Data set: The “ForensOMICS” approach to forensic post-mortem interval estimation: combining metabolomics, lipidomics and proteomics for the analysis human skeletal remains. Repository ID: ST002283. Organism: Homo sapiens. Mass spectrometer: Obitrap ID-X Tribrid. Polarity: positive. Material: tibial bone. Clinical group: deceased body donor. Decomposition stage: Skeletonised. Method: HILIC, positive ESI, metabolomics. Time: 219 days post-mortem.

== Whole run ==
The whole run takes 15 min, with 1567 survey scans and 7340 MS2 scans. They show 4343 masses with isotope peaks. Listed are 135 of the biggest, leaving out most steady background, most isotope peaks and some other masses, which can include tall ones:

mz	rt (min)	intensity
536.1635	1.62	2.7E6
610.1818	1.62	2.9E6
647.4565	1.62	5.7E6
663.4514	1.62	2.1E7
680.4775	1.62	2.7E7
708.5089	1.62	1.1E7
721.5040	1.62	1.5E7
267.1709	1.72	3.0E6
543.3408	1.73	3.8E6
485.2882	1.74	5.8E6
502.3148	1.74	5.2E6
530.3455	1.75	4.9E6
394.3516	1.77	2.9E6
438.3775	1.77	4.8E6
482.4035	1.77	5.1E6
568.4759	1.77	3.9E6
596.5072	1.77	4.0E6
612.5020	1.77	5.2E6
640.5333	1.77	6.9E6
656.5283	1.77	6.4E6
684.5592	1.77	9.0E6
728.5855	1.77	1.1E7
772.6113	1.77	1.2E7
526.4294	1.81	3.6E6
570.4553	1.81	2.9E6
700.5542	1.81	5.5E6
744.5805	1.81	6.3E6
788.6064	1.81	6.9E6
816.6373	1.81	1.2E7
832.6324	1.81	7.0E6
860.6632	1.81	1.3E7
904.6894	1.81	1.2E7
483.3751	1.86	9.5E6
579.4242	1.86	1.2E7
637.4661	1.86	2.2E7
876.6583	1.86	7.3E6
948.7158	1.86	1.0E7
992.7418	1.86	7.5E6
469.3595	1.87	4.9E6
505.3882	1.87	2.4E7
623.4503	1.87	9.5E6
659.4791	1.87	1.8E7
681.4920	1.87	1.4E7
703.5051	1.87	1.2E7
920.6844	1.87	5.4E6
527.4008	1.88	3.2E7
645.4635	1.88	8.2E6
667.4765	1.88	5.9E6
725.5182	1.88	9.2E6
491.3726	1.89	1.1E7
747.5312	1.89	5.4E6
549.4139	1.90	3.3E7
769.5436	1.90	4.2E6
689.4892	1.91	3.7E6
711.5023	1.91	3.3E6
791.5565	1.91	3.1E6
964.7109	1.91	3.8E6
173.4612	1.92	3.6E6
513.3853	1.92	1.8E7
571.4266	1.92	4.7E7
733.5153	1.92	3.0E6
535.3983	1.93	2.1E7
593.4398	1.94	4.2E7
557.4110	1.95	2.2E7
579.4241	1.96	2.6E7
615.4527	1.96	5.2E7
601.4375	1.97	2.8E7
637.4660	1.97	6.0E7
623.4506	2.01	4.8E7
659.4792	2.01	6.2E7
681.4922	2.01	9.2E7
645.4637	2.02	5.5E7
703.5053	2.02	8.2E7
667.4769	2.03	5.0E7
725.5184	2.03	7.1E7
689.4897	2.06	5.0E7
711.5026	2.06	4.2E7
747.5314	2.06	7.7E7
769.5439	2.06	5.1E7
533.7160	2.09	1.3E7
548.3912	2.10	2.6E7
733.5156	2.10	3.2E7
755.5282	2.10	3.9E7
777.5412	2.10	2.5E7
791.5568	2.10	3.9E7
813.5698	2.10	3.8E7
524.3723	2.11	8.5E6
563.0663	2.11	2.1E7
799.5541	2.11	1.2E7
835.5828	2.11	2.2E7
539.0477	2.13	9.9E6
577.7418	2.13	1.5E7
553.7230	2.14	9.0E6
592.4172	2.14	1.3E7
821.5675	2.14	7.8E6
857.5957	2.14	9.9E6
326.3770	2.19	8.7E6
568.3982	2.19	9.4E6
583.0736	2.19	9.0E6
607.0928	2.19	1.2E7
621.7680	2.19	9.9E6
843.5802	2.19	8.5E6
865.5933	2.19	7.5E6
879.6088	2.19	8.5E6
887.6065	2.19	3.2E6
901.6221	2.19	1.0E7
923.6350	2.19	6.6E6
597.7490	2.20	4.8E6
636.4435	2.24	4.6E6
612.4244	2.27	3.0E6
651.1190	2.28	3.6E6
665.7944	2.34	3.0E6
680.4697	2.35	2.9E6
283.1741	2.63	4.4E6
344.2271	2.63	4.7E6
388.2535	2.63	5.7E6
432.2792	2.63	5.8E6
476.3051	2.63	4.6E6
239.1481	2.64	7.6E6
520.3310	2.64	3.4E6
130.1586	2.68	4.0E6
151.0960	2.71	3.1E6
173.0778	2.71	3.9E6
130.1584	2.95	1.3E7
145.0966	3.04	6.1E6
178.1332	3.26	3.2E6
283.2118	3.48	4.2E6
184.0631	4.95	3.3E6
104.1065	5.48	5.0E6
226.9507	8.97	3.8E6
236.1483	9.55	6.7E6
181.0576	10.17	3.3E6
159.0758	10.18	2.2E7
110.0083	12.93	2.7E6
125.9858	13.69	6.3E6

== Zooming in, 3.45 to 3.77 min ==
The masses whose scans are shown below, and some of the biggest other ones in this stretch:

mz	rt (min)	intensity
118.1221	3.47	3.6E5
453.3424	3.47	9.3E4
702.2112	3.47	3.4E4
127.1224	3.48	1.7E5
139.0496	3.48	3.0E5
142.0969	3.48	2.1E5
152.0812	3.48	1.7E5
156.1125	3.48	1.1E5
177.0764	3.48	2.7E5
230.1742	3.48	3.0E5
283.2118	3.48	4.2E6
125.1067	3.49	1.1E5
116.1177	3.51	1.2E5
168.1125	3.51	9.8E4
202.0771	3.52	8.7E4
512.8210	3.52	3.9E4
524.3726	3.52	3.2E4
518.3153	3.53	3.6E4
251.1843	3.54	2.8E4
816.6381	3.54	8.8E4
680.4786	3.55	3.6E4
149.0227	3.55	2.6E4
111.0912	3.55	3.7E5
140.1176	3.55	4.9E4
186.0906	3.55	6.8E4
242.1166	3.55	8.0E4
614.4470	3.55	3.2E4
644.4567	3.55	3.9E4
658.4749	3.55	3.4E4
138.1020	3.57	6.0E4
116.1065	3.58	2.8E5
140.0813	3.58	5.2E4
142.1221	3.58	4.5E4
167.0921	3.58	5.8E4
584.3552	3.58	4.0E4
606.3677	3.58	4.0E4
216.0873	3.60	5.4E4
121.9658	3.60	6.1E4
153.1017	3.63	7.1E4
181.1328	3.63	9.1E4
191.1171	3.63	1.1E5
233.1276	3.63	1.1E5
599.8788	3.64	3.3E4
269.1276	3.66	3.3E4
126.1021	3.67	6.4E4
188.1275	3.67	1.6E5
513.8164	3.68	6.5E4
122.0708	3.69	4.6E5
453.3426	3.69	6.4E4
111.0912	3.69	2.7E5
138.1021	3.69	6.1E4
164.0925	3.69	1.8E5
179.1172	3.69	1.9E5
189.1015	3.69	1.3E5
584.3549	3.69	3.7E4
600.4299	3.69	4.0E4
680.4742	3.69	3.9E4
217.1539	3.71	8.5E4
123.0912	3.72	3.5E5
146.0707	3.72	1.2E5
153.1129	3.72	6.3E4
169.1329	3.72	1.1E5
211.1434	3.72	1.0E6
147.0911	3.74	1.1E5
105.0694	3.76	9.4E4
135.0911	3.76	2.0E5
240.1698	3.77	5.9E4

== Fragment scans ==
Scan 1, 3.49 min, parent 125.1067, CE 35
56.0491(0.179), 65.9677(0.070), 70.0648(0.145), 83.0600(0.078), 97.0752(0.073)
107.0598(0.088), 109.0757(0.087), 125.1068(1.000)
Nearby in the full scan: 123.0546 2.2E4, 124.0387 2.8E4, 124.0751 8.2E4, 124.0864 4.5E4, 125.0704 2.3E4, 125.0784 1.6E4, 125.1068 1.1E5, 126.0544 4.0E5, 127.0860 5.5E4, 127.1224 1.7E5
Ion formula C7H13N2+; adduct and structure open. Confidence 1.00.
Peak assignments:
  56.0491 = C3H6N+ (loss of C4H7N)
  70.0648 = C4H8N+ (loss of C3H5N)
  83.0600 = C4H7N2+ (loss of C3H6)
  97.0752 = C5H9N2+ (loss of C2H4)
  109.0757 = C6H9N2+ (loss of CH4)
  125.1068 = C7H13N2+ precursor

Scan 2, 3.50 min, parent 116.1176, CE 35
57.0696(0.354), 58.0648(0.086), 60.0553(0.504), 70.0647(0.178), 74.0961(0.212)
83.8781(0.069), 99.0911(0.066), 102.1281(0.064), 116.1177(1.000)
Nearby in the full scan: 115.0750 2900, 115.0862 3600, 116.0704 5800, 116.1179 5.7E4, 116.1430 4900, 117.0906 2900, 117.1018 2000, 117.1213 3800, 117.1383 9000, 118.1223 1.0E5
Likely formula C5H13N3 ([M+H]+, ion C5H14N3+). Confidence 0.99. Likely class: Organonitrogen compounds.
Peak assignments:
  57.0696 = C4H9+ (loss of CH5N3)
  58.0648 = C3H8N+ (loss of C2H6N2)
  70.0647 = C4H8N+ (loss of CH6N2)
  74.0961 = C4H12N+ (loss of CH2N2)
  99.0911 = C5H11N2+ (loss of NH3)
  116.1177 = C5H14N3+ precursor
Structure candidates for C5H13N3 [M+H]+, most likely first:
  22% 2-butylguanidine, CCCCN=C(N)N
  78% not listed

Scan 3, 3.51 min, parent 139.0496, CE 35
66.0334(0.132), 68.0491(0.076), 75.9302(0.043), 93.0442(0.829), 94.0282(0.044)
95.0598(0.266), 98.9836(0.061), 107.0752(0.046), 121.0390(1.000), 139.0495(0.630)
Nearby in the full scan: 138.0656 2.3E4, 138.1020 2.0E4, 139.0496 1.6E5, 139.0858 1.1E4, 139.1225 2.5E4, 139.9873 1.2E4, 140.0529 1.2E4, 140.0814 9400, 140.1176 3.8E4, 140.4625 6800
C6H6N2O2, seen as [M+H]+. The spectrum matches Urocanic acid, O=C(O)C=Cc1cnc[nH]1 (MSI level 2). Class: Organoheterocyclic compounds > Azoles.
Peak assignments:
  66.0334 = C4H4N+ (loss of C2H3NO2)
  68.0491 = C4H6N+ (loss of C2HNO2)
  93.0442 = C5H5N2+ (loss of CH2O2)
  95.0598 = C5H7N2+ (loss of CO2)
  121.0390 = C6H5N2O+ (loss of H2O)
  139.0495 = C6H7N2O2+ precursor

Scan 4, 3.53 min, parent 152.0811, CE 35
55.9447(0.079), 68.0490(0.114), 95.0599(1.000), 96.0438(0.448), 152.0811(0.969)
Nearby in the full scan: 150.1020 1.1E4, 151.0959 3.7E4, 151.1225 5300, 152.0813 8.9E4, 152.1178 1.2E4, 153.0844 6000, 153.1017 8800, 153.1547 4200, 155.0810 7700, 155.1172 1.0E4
Ion formula C7H10N3O+; adduct and structure open. Confidence 0.98.
Peak assignments:
  68.0490 = C4H6N+ (loss of C3H4N2O)
  95.0599 = C5H7N2+ (loss of C2H3NO)
  96.0438 = C5H6NO+ (loss of C2H4N2)
  152.0811 = C7H10N3O+ precursor

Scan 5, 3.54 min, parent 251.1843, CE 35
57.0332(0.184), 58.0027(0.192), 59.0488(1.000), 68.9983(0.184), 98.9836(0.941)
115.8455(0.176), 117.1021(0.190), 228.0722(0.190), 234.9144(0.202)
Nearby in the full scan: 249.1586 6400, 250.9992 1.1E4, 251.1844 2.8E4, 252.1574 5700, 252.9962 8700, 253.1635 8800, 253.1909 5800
Tentative composition C12H27O5+. This scan alone may not settle the call. Some main peaks are unassigned, so the spectrum may be mixed.

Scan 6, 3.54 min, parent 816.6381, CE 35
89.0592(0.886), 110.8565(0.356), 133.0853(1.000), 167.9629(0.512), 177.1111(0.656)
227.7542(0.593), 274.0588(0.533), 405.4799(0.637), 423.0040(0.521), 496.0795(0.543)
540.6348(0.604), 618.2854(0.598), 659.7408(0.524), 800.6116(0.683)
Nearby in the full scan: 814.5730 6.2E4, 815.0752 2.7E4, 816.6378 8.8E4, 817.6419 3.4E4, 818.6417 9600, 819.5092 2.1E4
Tentative composition C42H90NO13+.

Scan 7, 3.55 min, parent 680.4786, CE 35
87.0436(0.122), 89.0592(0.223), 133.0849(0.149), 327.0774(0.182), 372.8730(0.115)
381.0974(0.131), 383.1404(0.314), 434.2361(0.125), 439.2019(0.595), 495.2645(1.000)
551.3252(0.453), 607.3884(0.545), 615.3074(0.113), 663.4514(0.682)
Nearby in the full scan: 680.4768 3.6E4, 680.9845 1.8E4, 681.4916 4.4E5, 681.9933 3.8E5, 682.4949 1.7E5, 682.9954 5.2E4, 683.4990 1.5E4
Likely formula C42H63O4P ([M+NH4]+, ion C42H67NO4P+). Confidence 0.87. Likely class: Organic phosphoric acids and derivatives.
Peak assignments:
  439.2019 = C26H32O4P+
  495.2645 = C30H40O4P+ (loss of C12H27N)
  551.3252 = C34H48O4P+ (loss of C8H19N)
  607.3884 = C38H56O4P+ (loss of C4H11N)
  663.4514 = C42H64O4P+ (loss of NH3)

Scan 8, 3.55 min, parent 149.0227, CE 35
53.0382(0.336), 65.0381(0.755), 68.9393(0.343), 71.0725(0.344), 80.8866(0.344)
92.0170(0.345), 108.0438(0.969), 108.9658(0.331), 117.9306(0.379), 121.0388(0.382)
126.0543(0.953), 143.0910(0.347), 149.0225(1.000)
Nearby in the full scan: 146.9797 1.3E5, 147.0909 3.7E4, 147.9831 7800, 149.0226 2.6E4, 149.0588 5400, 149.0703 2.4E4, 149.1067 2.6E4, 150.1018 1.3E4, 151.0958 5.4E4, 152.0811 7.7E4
Ion formula C8H5O3+; adduct and structure open. This scan alone may not settle the call. The spectrum may be mixed.

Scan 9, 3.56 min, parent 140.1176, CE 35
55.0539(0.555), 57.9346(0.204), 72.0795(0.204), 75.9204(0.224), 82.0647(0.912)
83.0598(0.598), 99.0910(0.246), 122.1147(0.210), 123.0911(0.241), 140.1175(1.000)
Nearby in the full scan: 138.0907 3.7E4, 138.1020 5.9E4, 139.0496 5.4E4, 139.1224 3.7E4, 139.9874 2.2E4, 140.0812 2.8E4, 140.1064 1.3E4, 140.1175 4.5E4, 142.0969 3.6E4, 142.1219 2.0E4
Ion formula C7H14N3+; adduct and structure open. Confidence 0.96.
Peak assignments:
  55.0539 = C4H7+ (loss of C3H7N3)
  72.0795 = C4H10N+ (loss of C3H4N2)
  82.0647 = C5H8N+ (loss of C2H6N2)
  83.0598 = C4H7N2+ (loss of C3H7N)
  99.0910 = C5H11N2+ (loss of C2H3N)
  123.0911 = C7H11N2+ (loss of NH3)
  140.1175 = C7H14N3+ precursor
Structure candidates for C7H13N3 [M+H]+, most likely first:
  13% 1,2,3,4,4a,5,6,7-octahydropyrido[3,2-d]pyrimidine, C1=C2NCNCC2NCC1
  3% 3-methyl-5-propylimidazol-4-amine, CCCc1ncn(C)c1N
  84% not listed

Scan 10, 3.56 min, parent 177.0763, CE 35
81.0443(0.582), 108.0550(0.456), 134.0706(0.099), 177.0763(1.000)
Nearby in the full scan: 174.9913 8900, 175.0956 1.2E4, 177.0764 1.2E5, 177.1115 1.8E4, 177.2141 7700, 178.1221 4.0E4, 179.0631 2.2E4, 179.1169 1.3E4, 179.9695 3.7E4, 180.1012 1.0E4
Ion formula C8H9N4O+; adduct and structure open. Confidence 0.99.
Peak assignments:
  81.0443 = C4H5N2+ (loss of C4H4N2O)
  108.0550 = C5H6N3+ (loss of C3H3NO)
  134.0706 = C7H8N3+ (loss of HNCO)
  177.0763 = C8H9N4O+ precursor

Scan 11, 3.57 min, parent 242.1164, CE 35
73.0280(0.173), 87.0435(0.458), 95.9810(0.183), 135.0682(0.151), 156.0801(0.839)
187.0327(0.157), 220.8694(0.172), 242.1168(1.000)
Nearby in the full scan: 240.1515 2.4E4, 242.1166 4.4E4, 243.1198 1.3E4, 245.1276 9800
Tentative composition C15H16NO2+. Confidence 0.52.
Peak assignments:
  73.0280 = C3H5O2+ (loss of C12H11N)
  87.0435 = C4H7O2+ (loss of C11H9N)
  156.0801 = C11H10N+ (loss of C4H6O2)
  242.1168 = C15H16NO2+ precursor

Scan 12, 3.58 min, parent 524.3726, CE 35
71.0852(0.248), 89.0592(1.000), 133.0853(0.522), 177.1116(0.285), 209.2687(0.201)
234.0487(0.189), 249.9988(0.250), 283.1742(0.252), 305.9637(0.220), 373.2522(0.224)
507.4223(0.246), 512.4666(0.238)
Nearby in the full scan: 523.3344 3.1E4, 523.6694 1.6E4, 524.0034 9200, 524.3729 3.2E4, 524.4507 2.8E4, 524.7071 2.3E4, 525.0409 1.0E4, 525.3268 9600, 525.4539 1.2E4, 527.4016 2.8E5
No confident formula. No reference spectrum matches. The spectrum may be mixed.

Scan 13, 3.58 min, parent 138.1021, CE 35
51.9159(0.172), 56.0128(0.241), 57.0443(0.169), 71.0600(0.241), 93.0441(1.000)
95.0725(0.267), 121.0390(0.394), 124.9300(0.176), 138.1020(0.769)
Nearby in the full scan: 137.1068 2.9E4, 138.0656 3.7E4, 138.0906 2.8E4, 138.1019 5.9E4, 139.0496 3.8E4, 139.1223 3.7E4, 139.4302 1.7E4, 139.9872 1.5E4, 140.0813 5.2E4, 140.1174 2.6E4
Likely formula C7H11N3 ([M+H]+, ion C7H12N3+). Confidence 0.71. The spectrum may be mixed.
Peak assignments:
  57.0443 = C2H5N2+ (loss of C5H7N)
  71.0600 = C3H7N2+ (loss of C4H5N)
  93.0441 = C5H5N2+ (loss of C2H7N)
  138.1020 = C7H12N3+ precursor
Structure candidates, most likely first:
  12% N,N-dimethyl-1H-pyrrole-2-carboximidamide, CN(C)C(=N)c1ccc[nH]1 as [M+H]+
  5% 1-ethylpyridin-1-ium-2,6-diamine, CC[n+]1c(N)cccc1N as [M]+
  3% N-methyl-N-[(E)-1H-pyrrol-2-ylmethylideneamino]methanamine, CN(C)N=Cc1ccc[nH]1 as [M+H]+
  80% not listed

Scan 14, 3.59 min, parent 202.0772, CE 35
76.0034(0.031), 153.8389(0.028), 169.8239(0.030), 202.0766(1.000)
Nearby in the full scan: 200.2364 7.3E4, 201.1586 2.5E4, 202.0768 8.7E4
Likely inorganic or metal-containing ion. This scan alone may not settle the call. Confidence 0.78.

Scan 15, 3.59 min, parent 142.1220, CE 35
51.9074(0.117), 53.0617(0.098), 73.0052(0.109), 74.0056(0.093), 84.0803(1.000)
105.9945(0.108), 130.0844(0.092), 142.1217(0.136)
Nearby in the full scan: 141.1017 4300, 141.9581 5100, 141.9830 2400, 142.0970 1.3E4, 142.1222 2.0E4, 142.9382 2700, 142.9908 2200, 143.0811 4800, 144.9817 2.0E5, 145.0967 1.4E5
Likely formula C8H15NO ([M+H]+, ion C8H16NO+). Confidence 0.94.
Peak assignments:
  84.0803 = C5H10N+ (loss of C3H6O)
  142.1217 = C8H16NO+ precursor
Structure candidates for C8H15NO [M+H]+, most likely first:
  32% Pelletierine, CC(=O)CC1CCCCN1
  9% Hygrine, CC(=O)CC1CCCN1C
  59% not listed

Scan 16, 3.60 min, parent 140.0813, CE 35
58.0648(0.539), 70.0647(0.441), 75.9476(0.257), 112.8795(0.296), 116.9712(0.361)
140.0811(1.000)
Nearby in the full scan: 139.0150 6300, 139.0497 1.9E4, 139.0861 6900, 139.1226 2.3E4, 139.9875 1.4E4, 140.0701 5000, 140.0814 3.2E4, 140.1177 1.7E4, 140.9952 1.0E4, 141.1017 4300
Likely formula C6H9N3O ([M+H]+, ion C6H10N3O+). Confidence 0.85. The spectrum may be mixed.
Peak assignments:
  58.0648 = C3H8N+ (loss of C3H2N2O)
  70.0647 = C4H8N+ (loss of C2H2N2O)
  140.0811 = C6H10N3O+ precursor
Structure candidates for C6H9N3O [M+H]+, most likely first:
  7% 2-amino-4-propylidene-1H-imidazol-5-one, CCC=C1N=C(N)NC1=O
  4% 2,7,8,8a-tetrahydro-1H-imidazo[1,5-a]pyrazin-3-one, O=C1NCC2CNC=CN12
  4% 6-amino-4-methyl-1H-1,4-diazepin-5-one, CN1C=CNC=C(N)C1=O
  85% not listed

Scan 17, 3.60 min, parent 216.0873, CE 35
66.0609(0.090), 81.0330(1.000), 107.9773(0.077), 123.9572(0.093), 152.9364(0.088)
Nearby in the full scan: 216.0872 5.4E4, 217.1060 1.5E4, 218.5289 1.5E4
Tentatively kinetin, c1coc(CNc2[nH]cnc3ncnc2-3)c1 or a related isomer (C10H9N5O, [M+H]+). Confidence 0.53.
Peak assignments:
  81.0330 = C5H5O+ (loss of C5H5N5)
Structure candidates for C10H9N5O [M+H]+, most likely first:
  43% kinetin, c1coc(CNc2[nH]cnc3ncnc2-3)c1
  57% not listed

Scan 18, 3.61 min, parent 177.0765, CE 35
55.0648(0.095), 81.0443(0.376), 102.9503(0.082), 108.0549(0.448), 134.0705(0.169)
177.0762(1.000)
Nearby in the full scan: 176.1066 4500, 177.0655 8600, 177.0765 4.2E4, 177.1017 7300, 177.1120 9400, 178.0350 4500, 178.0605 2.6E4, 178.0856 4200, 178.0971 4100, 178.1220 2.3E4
Ion formula C8H9N4O+; adduct and structure open. Confidence 0.99.
Peak assignments:
  81.0443 = C4H5N2+ (loss of C4H4N2O)
  108.0549 = C5H6N3+ (loss of C3H3NO)
  134.0705 = C7H8N3+ (loss of HNCO)
  177.0762 = C8H9N4O+ precursor

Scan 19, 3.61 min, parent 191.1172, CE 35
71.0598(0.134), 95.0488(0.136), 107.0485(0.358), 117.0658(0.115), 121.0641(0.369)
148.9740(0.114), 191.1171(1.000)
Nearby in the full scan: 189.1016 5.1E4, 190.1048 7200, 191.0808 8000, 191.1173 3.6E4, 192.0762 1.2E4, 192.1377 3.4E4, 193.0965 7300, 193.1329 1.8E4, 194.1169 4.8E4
Likely formula C11H14N2O ([M+H]+, ion C11H15N2O+). Confidence 0.86.
Peak assignments:
  71.0598 = C3H7N2+ (loss of C8H8O)
  95.0488 = C6H7O+ (loss of C5H8N2)
  107.0485 = C7H7O+ (loss of C4H8N2)
  121.0641 = C8H9O+ (loss of C3H6N2)
  191.1171 = C11H15N2O+ precursor
Structure candidates for C11H14N2O [M+H]+, most likely first:
  22% 2-[2-(4,5-dihydro-1H-imidazol-2-yl)ethyl]phenol, Oc1ccccc1CCC1=NCCN1
  3% 4-[1-(4,5-dihydro-1H-imidazol-2-yl)ethyl]phenol, CC(C1=NCCN1)c1ccc(O)cc1
  75% not listed

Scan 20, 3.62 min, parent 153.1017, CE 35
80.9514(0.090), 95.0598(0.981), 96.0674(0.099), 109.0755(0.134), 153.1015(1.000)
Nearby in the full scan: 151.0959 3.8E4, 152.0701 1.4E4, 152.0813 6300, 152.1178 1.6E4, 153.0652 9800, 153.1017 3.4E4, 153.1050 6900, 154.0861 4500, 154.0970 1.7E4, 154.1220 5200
Likely formula C8H12N2O ([M+H]+, ion C8H13N2O+). Confidence 0.88.
Peak assignments:
  95.0598 = C5H7N2+ (loss of C3H6O)
  109.0755 = C6H9N2+ (loss of C2H4O)
  153.1015 = C8H13N2O+ precursor

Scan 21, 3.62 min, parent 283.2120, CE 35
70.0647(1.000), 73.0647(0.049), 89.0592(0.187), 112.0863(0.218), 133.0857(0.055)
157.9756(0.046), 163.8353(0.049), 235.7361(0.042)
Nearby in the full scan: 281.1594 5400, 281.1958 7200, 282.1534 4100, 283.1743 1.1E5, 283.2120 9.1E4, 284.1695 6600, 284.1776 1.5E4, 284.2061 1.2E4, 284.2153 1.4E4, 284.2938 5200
Tentative formulas, best first: C14H27N4O2+, score 0.85. If C14H27N4O2+: assigned ions: 112.0863 C5H10N3+, 73.0647 C4H9O+, 70.0647 C4H8N+. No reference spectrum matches. The spectrum may be mixed.

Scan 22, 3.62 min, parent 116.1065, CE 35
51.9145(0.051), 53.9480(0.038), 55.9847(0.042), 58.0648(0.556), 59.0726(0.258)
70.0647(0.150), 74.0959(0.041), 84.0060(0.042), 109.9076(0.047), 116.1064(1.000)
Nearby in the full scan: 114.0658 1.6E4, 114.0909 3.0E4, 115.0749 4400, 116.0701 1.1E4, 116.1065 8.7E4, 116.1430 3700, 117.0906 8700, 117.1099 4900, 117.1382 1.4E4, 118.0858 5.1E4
Ion formula C6H14NO+; adduct and structure open. Confidence 1.00.
Peak assignments:
  58.0648 = C3H8N+ (loss of C3H6O)
  70.0647 = C4H8N+ (loss of C2H6O)
  74.0959 = C4H12N+ (loss of C2H2O)
  116.1064 = C6H14NO+ precursor
Structure candidates for C6H14NO [M]+, most likely first:
  36% Acetonyltrimethylammonium, CC(=O)C[N+](C)(C)C
  4% 2-methoxyethenyl(trimethyl)azanium, COC=C[N+](C)(C)C
  3% trimethyl(prop-2-enoxy)azanium, C=CCO[N+](C)(C)C
  57% not listed

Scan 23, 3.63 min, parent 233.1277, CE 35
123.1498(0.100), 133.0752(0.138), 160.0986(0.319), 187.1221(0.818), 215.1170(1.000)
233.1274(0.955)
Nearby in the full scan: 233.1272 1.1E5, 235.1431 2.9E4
Likely formula C13H16N2O2 ([M+H]+, ion C13H17N2O2+). Confidence 0.99. Likely class: Benzimidazoles.
Peak assignments:
  133.0752 = C8H9N2+ (loss of C5H8O2)
  160.0986 = C10H12N2+•
  187.1221 = C12H15N2+ (loss of CH2O2)
  215.1170 = C13H15N2O+ (loss of H2O)
  233.1274 = C13H17N2O2+ precursor

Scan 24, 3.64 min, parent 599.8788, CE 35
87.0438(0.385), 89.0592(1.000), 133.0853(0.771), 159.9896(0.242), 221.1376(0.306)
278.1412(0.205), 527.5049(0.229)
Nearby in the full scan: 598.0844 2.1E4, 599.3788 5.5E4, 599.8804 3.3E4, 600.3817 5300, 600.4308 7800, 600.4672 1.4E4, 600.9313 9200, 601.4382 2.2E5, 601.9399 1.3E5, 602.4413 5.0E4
No confident formula. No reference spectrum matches. The spectrum may be mixed.

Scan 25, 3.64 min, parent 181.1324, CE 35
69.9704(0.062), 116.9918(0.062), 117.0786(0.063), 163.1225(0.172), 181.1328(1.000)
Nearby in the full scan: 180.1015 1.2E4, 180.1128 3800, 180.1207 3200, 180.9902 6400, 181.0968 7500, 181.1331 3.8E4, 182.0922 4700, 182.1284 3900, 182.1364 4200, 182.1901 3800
Ion formula C10H17N2O+; adduct and structure open. This scan alone may not settle the call.

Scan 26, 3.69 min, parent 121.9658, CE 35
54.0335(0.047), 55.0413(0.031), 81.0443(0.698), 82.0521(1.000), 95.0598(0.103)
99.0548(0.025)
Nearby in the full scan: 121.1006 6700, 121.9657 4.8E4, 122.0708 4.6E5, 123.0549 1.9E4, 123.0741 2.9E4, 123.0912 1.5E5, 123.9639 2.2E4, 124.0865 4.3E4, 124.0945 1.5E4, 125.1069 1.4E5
No confident formula. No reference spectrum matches. The spectrum may be mixed.

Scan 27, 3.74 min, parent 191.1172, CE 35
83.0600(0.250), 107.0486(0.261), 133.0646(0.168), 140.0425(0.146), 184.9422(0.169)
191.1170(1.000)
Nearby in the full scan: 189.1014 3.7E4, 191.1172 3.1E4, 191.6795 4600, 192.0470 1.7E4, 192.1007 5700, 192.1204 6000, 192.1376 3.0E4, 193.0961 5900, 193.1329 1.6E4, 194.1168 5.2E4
Likely formula C11H14N2O ([M+H]+, ion C11H15N2O+). Confidence 0.72.
Peak assignments:
  83.0600 = C4H7N2+ (loss of C7H8O)
  107.0486 = C7H7O+ (loss of C4H8N2)
  133.0646 = C9H9O+ (loss of C2H6N2)
  191.1170 = C11H15N2O+ precursor

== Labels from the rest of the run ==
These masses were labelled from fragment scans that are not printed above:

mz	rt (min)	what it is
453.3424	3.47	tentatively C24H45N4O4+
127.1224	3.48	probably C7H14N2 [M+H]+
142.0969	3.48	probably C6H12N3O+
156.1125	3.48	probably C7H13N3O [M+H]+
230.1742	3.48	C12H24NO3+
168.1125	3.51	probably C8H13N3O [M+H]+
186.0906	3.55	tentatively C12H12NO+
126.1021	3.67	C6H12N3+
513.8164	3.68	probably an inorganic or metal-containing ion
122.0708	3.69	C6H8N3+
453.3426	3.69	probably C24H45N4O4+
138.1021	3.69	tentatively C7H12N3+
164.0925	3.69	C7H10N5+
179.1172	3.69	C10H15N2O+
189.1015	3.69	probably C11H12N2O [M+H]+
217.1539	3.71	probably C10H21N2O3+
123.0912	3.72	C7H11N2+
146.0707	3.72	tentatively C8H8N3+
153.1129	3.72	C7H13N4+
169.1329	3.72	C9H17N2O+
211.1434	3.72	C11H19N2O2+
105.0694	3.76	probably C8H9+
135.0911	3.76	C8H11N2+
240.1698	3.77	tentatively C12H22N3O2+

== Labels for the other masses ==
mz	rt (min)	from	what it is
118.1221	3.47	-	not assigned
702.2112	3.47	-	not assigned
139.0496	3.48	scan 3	putatively Urocanic acid, C6H6N2O2 [M+H]+
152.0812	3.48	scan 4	C7H10N3O+
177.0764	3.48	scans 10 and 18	C8H9N4O+
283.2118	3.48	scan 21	not assigned
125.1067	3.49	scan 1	C7H13N2+
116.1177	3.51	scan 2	probably C5H13N3 [M+H]+
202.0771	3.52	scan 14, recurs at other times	probably an inorganic or metal-containing ion (perhaps background, or a peak's tail)
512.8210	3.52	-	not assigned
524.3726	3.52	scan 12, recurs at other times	not assigned (perhaps background, or a peak's tail)
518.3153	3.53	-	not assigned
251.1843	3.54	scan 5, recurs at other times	tentatively C12H27O5+ (the spectrum may be mixed) (perhaps background, or a peak's tail)
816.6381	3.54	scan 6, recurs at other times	tentatively C42H90NO13+ (perhaps background, or a peak's tail)
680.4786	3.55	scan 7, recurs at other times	probably C42H63O4P [M+NH4]+ (perhaps background, or a peak's tail)
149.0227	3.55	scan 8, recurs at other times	probably C8H5O3+ (the spectrum may be mixed) (perhaps background, or a peak's tail)
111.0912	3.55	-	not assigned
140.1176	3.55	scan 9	C7H14N3+
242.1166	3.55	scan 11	tentatively C15H16NO2+
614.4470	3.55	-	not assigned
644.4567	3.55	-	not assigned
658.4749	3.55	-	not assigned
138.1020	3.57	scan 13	probably C7H11N3 [M+H]+ (the spectrum may be mixed)
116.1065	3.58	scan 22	C6H14NO+
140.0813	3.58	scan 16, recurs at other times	probably C6H9N3O [M+H]+ (the spectrum may be mixed) (perhaps background, or a peak's tail)
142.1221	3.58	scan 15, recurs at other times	probably C8H15NO [M+H]+ (perhaps background, or a peak's tail)
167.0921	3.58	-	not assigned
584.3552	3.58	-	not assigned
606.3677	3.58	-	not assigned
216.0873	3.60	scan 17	tentatively kinetin or an isomer, C10H9N5O [M+H]+
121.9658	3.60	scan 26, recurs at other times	not assigned (perhaps background, or a peak's tail)
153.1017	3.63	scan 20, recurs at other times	probably C8H12N2O [M+H]+ (perhaps background, or a peak's tail)
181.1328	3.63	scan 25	probably C10H17N2O+
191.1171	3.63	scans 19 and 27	probably C11H14N2O [M+H]+
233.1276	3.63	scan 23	probably C13H16N2O2 [M+H]+
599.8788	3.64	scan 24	not assigned
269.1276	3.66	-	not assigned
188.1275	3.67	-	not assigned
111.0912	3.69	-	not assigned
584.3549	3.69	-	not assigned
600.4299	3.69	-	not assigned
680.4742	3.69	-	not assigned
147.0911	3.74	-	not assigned